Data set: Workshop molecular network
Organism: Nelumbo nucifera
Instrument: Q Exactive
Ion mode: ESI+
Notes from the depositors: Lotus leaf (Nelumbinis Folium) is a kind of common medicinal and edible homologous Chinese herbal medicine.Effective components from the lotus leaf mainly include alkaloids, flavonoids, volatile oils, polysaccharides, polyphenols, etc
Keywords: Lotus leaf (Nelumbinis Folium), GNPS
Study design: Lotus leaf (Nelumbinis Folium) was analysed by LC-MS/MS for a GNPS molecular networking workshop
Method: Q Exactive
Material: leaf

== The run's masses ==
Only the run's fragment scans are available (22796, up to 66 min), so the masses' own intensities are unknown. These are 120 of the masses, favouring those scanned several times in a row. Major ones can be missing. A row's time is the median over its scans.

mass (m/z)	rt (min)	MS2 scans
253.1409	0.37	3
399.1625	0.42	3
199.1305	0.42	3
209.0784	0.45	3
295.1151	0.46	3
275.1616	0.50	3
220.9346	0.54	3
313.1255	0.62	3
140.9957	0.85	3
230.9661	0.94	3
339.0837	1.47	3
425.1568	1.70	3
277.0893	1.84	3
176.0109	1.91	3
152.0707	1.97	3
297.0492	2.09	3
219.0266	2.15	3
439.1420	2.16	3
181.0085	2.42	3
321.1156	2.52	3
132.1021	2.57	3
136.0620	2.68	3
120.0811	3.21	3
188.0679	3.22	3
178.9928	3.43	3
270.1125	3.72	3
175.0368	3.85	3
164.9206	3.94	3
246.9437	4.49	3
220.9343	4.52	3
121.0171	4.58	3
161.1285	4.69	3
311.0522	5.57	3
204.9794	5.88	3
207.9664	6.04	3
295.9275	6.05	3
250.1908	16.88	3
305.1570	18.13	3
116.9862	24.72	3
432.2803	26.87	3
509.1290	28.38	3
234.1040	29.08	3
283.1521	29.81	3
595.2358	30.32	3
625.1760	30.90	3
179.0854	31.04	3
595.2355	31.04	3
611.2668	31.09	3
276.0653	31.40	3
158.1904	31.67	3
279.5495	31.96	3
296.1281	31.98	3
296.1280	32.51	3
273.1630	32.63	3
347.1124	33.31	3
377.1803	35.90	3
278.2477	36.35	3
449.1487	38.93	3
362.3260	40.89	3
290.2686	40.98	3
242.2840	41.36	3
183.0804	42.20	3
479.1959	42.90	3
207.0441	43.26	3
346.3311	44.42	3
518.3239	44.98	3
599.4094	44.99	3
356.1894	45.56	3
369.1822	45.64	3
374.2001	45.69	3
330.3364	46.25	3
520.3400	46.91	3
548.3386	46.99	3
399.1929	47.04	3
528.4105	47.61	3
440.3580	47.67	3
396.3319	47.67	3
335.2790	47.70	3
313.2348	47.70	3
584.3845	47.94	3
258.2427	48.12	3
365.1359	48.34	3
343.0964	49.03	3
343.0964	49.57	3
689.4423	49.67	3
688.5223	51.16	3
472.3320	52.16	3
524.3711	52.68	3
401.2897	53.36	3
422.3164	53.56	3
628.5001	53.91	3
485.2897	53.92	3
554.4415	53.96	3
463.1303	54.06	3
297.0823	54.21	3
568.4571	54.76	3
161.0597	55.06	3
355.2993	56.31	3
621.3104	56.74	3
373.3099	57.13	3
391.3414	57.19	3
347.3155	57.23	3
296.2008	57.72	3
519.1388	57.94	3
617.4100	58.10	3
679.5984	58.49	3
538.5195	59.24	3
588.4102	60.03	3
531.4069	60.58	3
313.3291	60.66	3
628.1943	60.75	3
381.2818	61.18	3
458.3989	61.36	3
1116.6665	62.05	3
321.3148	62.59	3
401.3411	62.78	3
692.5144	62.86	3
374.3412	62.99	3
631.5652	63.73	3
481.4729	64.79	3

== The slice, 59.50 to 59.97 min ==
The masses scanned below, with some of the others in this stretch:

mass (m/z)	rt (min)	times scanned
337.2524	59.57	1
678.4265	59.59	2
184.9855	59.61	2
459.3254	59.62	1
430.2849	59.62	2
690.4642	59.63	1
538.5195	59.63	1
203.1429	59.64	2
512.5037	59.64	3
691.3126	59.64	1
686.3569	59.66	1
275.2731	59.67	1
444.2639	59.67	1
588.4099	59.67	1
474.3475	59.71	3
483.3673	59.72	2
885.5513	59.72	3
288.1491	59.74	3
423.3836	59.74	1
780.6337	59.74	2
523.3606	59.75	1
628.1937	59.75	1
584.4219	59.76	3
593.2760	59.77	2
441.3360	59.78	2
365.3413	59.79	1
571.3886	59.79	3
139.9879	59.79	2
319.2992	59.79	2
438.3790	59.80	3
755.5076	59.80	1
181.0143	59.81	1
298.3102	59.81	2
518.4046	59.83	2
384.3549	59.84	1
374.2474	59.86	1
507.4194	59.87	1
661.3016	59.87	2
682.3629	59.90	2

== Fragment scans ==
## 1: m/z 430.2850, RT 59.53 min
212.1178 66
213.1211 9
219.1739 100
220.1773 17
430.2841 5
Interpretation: Best ion formula, uncertain: C28H36N3O+. Confidence 0.63.
Possible structures for C28H35N3O [M+H]+ (probability): CC(C)(C)c1cc(CNC(=Nc2ccccc2)Nc2ccccc2)cc(C(C)(C)C)c1O (in silico) (13%); other (87%)
Peaks: 212.1178 C13H14N3+; 219.1739 C15H23O+; 430.2841 precursor

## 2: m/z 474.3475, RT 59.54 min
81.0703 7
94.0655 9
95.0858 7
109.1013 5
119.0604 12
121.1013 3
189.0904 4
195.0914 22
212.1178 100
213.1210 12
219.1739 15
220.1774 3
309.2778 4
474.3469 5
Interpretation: By mass alone: 119.0604 C7H7N2+, 95.0858 C7H11+, 94.0655 C6H8N+, 81.0703 C6H9+. Candidate ion formulas, none certain: C31H44N3O+ 0.41.

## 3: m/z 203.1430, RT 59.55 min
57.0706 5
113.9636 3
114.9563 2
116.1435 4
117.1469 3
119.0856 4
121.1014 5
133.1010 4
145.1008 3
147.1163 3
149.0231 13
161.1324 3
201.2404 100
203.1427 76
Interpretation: Best ion formula, uncertain: C14H19O+. Some main peaks are unassigned, so the spectrum may be mixed.

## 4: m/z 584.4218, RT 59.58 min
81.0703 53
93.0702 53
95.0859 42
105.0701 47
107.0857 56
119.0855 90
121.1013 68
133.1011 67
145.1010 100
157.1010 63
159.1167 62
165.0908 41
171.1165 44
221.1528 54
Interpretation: By mass alone: 171.1165 C13H15+, 159.1167 C12H15+, 157.1010 C12H13+, 145.1010 C11H13+, 133.1011 C10H13+, 121.1013 C9H13+, 119.0855 C9H11+, 107.0857 C8H11+, 105.0701 C8H9+, 95.0859 C7H11+, 93.0702 C7H9+, 81.0703 C6H9+.

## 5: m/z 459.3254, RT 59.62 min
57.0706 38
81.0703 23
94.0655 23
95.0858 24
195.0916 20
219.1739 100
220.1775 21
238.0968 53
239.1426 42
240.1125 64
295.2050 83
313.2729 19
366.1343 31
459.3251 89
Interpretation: By mass alone: 95.0858 C7H11+, 94.0655 C6H8N+, 81.0703 C6H9+.

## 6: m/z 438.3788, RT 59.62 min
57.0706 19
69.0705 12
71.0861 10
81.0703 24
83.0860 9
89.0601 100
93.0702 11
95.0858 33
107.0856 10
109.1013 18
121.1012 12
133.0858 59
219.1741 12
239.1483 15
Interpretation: Best ion formula, uncertain: C23H52NO6+. This scan alone may not settle the call. Confidence 0.72.
Possible structures for C23H48O6 [M+NH4]+ (probability): 2-[2-[2-[2-(2-tridecoxyethoxy)ethoxy]ethoxy]ethoxy]ethanol, CCCCCCCCCCCCCOCCOCCOCCOCCOCCO (13%); CCCCCCCC(CCCCC)OCCOCCOCCOCCOCCO (3%); other (84%)
Peaks: 57.0706 C4H9+; 69.0705 C5H9+; 71.0861 C5H11+; 81.0703 C6H9+; 83.0860 C6H11+; 93.0702 C7H9+; 95.0858 C7H11+; 107.0856 C8H11+; 109.1013 C8H13+; 121.1012 C9H13+; 219.1741 C15H23O+; 239.1483 C10H23O6+

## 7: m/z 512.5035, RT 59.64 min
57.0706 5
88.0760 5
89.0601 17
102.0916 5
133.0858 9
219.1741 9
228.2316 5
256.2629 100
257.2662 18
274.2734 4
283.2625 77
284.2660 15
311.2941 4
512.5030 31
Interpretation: Composition C32H66NO3+; not identified further. This scan alone may not settle the call. Confidence 0.97.
Peaks: 57.0706 C4H9+; 88.0760 C4H10NO+; 102.0916 C5H12NO+; 219.1741 C15H23O+; 228.2316 C14H30NO+; 256.2629 C16H34NO+; 274.2734 C16H36NO2+; 283.2625 C18H35O2+; 311.2941 C20H39O2+; 512.5030 precursor

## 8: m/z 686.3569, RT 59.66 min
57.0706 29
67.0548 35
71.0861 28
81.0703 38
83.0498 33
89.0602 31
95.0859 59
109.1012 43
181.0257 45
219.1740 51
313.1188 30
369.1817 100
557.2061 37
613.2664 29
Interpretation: By mass alone: 109.1012 C8H13+, 95.0859 C7H11+, 89.0602 C4H9O2+, 81.0703 C6H9+, 71.0861 C5H11+, 67.0548 C5H7+. Possible markers: 89.0602 (polyethylene glycol unit).

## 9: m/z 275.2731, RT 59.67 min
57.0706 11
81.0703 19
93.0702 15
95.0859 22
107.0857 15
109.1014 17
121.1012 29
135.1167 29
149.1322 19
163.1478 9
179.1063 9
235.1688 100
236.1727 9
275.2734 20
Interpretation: Composition C20H35+; not identified further. Confidence 1.00.
Possible structures for C20H36O [M+H-H2O]+ (probability): icosa-9,11,14-trien-8-ol, CCCCCC=CCC=CC=CC(O)CCCCCCC (6%); 6R,7S-Epoxy-3Z,9Z-eicosadiene, CCC=CCC1OC1CC=CCCCCCCCCCC (4%); other (90%)
Peaks: 57.0706 C4H9+; 81.0703 C6H9+; 93.0702 C7H9+; 95.0859 C7H11+; 107.0857 C8H11+; 109.1014 C8H13+; 121.1012 C9H13+; 135.1167 C10H15+; 149.1322 C11H17+; 163.1478 C12H19+; 275.2734 precursor

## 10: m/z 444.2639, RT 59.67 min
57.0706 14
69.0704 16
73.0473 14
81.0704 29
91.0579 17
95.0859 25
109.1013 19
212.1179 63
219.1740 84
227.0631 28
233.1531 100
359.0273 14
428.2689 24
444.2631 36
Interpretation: By mass alone: 109.1013 C8H13+, 95.0859 C7H11+, 81.0704 C6H9+, 69.0704 C5H9+.

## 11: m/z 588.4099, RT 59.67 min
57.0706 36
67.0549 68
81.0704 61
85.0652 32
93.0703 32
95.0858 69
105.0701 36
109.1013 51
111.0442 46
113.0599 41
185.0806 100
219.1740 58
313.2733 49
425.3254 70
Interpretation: Candidate ion formulas, none certain: C31H58NO9+ 0.64. Assuming C31H58NO9+: assigned ions: 425.3254 C25H45O5+, 313.2733 C19H37O3+, 219.1740 C15H23O+, 185.0806 C9H13O4+, 113.0599 C6H9O2+, 111.0442 C6H7O2+, 109.1013 C8H13+, 105.0701 C8H9+, 95.0858 C7H11+, 93.0703 C7H9+, 85.0652 C5H9O+, 81.0704 C6H9+, 67.0549 C5H7+, 57.0706 C4H9+.

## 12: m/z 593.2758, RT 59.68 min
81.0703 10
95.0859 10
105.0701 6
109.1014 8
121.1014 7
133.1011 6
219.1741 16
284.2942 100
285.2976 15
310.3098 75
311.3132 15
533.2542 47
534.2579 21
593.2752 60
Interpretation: Losses from the precursor: C2H4O2 to 533.2542. By mass alone: 133.1011 C10H13+, 121.1014 C9H13+, 109.1014 C8H13+, 105.0701 C8H9+, 95.0859 C7H11+, 81.0703 C6H9+.

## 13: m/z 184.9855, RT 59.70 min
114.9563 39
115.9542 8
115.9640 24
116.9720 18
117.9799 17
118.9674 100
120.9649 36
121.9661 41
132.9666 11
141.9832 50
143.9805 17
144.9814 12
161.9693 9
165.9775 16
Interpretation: Likely inorganic or metal-containing ion. Confidence 0.80.

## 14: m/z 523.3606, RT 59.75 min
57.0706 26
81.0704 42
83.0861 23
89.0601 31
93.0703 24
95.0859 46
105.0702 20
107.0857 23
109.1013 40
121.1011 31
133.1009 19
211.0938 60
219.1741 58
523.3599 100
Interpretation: Best ion formula, uncertain: C28H52NaO7+.
Peaks: 57.0706 C4H9+; 81.0704 C6H9+; 83.0861 C6H11+; 93.0703 C7H9+; 95.0859 C7H11+; 105.0702 C8H9+; 107.0857 C8H11+; 109.1013 C8H13+; 121.1011 C9H13+; 133.1009 C10H13+; 211.0938 C9H16NaO4+; 219.1741 C15H23O+; 523.3599 precursor

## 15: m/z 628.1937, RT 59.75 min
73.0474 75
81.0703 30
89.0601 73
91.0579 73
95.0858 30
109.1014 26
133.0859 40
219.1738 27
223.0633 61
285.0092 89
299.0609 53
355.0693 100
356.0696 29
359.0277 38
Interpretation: By mass alone: 133.0859 C6H13O3+, 109.1014 C8H13+, 95.0858 C7H11+, 89.0601 C4H9O2+, 81.0703 C6H9+. Possible markers: 133.0859 (polyethylene glycol unit), 89.0601 (polyethylene glycol unit).

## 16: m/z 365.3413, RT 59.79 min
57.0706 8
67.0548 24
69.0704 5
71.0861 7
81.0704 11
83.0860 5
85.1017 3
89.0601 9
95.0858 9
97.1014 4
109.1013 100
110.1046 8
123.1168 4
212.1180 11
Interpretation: Composition C24H45O2+; not identified further. Confidence 0.97. Likely class: Fatty Acyls.
Peaks: 57.0706 C4H9+; 67.0548 C5H7+; 69.0704 C5H9+; 71.0861 C5H11+; 81.0704 C6H9+; 83.0860 C6H11+; 95.0858 C7H11+; 97.1014 C7H13+; 109.1013 C8H13+

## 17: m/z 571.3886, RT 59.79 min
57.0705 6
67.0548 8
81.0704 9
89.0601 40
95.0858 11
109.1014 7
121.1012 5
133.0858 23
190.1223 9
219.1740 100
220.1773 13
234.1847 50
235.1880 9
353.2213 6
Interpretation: By mass alone: 133.0858 C6H13O3+, 109.1014 C8H13+, 95.0858 C7H11+, 89.0601 C4H9O2+, 81.0704 C6H9+. Possible markers: 133.0858 (polyethylene glycol unit), 89.0601 (polyethylene glycol unit).

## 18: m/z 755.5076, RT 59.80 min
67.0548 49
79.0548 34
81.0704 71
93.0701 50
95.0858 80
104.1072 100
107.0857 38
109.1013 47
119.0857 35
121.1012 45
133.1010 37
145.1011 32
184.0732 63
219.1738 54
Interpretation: By mass alone: 145.1011 C11H13+, 133.1010 C10H13+, 121.1012 C9H13+, 119.0857 C9H11+, 109.1013 C8H13+, 107.0857 C8H11+, 104.1072 C5H14NO+, 95.0858 C7H11+, 93.0701 C7H9+, 81.0704 C6H9+, 79.0548 C6H7+. Possible markers: 104.1072 (choline).

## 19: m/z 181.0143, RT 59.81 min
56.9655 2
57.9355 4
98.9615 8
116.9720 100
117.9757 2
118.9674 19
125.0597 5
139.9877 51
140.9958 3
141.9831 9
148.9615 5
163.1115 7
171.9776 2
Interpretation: Likely inorganic or metal-containing ion. Confidence 0.80.

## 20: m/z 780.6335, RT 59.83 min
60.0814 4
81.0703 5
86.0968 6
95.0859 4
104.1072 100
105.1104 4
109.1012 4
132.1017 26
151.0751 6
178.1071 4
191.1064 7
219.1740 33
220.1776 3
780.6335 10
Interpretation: Best ion formula, uncertain: C46H86NO8+.
Peaks: 60.0814 C3H10N+; 81.0703 C6H9+; 86.0968 C5H12N+; 95.0859 C7H11+; 104.1072 C5H14NO+; 109.1012 C8H13+; 132.1017 C6H14NO2+; 151.0751 C9H11O2+; 178.1071 C7H16NO4+; 191.1064 C12H15O2+; 219.1740 C15H23O+; 780.6335 precursor

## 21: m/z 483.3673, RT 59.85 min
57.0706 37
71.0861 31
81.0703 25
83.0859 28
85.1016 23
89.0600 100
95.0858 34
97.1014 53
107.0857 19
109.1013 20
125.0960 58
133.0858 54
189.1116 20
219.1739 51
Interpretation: Candidate ion formulas, none certain: C28H51O6+ 0.64. The first would be C28H50O6 as [M+H]+. Assuming C28H51O6+: peaks explained: 219.1739 C15H23O+, 189.1116 C9H17O4+, 125.0960 C8H13O+, 109.1013 C8H13+, 107.0857 C8H11+, 97.1014 C7H13+, 95.0858 C7H11+, 85.1016 C6H13+, 83.0859 C6H11+, 81.0703 C6H9+, 71.0861 C5H11+, 57.0706 C4H9+.

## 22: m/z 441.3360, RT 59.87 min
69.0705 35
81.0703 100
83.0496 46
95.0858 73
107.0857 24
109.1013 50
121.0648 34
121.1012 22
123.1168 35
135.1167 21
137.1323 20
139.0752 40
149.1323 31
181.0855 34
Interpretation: Composition C29H45O3+; not identified further. Confidence 0.99.
Peaks: 69.0705 C5H9+; 81.0703 C6H9+; 83.0496 C5H7O+; 95.0858 C7H11+; 107.0857 C8H11+; 109.1013 C8H13+; 121.0648 C8H9O+; 121.1012 C9H13+; 123.1168 C9H15+; 135.1167 C10H15+; 137.1323 C10H17+; 139.0752 C8H11O2+; 149.1323 C11H17+; 181.0855 C10H13O3+

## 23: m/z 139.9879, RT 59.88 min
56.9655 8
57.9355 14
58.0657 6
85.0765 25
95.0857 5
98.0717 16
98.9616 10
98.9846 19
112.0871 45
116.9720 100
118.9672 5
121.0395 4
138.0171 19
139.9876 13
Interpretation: Unknown.

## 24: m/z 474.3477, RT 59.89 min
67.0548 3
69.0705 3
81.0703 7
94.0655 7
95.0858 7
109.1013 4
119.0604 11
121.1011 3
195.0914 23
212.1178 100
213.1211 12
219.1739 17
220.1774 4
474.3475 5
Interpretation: By mass alone: 119.0604 C7H7N2+, 95.0858 C7H11+, 94.0655 C6H8N+, 81.0703 C6H9+. Candidate ion formulas, none certain: C31H44N3O+ 0.28.

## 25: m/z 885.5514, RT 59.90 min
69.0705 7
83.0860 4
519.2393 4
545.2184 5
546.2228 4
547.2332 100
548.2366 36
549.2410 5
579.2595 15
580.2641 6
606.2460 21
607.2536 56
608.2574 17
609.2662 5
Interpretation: Tentatively Pheophytin-b, C=Cc1c(C)c2cc3nc(c4c5[nH]c(cc6nc(cc1[nH]2)C(C=O)=C6CC)c(C)c5C(=O)C4C(=O)OC)C(CCC(=O)OCC=C(C)CCCC(C)CCCC(C)CCCC(C)C)C3C or a related isomer (C55H72N4O6, [M+H]+).

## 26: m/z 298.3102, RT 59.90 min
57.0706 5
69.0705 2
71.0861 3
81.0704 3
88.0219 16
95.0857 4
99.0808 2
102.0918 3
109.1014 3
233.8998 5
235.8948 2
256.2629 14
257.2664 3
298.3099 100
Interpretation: Ion C19H40NO+, likely [M+H]+ of C19H39NO; structure open. Confidence 0.74.
Peaks: 57.0706 C4H9+; 69.0705 C5H9+; 71.0861 C5H11+; 81.0704 C6H9+; 95.0857 C7H11+; 99.0808 C6H11O+; 102.0918 C5H12NO+; 109.1014 C8H13+; 256.2629 C16H34NO+; 298.3099 precursor

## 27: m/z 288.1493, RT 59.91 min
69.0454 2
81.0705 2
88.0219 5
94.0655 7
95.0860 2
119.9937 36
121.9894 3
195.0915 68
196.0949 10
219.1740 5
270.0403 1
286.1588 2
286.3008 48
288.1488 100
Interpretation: Tentatively Triphenylguanidine, c1ccc(N=C(Nc2ccccc2)Nc2ccccc2)cc1 or a related isomer (C19H17N3, [M+H]+).

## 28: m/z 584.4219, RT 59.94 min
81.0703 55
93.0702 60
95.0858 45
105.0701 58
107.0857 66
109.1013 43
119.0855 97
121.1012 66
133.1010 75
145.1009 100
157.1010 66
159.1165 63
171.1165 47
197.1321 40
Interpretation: By mass alone: 171.1165 C13H15+, 159.1165 C12H15+, 157.1010 C12H13+, 145.1009 C11H13+, 133.1010 C10H13+, 121.1012 C9H13+, 119.0855 C9H11+, 109.1013 C8H13+, 107.0857 C8H11+, 105.0701 C8H9+, 95.0858 C7H11+, 93.0702 C7H9+, 81.0703 C6H9+.

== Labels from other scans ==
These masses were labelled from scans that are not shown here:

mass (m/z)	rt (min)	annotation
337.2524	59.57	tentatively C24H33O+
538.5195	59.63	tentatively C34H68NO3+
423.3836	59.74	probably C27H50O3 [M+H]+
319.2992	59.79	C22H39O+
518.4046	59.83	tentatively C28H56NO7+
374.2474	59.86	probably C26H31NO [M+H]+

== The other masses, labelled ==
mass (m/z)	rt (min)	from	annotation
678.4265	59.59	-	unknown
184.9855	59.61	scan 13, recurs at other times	probably an inorganic or metal-containing ion (perhaps background, or a peak's tail)
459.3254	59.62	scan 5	unknown
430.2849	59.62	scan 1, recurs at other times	tentatively C28H36N3O+ (perhaps background, or a peak's tail)
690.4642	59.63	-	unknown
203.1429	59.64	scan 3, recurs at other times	tentatively C14H19O+ (the spectrum may be mixed) (perhaps background, or a peak's tail)
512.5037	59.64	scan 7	probably C32H66NO3+
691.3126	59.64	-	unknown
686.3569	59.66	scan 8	unknown
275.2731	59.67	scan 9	C20H35+
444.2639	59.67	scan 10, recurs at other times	unknown (perhaps background, or a peak's tail)
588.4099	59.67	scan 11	unknown
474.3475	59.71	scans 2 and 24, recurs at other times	unknown (perhaps background, or a peak's tail)
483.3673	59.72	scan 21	unknown
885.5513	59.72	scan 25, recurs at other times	tentatively Pheophytin-b or an isomer, C55H72N4O6 [M+H]+ (perhaps background, or a peak's tail)
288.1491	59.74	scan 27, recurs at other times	tentatively Triphenylguanidine or an isomer, C19H17N3 [M+H]+, usually a lab contaminant (perhaps background, or a peak's tail)
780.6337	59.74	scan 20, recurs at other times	tentatively C46H86NO8+ (perhaps background, or a peak's tail)
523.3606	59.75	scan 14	tentatively C28H52NaO7+
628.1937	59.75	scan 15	unknown
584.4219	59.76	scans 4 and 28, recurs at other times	unknown (perhaps background, or a peak's tail)
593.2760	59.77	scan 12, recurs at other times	unknown (perhaps background, or a peak's tail)
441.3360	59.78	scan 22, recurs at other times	C29H45O3+ (perhaps background, or a peak's tail)
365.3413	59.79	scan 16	C24H45O2+
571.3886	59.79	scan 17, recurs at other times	unknown (perhaps background, or a peak's tail)
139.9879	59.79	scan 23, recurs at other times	unknown (perhaps background, or a peak's tail)
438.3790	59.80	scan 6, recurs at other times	tentatively C23H52NO6+ (perhaps background, or a peak's tail)
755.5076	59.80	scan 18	unknown
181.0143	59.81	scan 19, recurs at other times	probably an inorganic or metal-containing ion (perhaps background, or a peak's tail)
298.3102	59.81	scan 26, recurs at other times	probably C19H39NO [M+H]+ (perhaps background, or a peak's tail)
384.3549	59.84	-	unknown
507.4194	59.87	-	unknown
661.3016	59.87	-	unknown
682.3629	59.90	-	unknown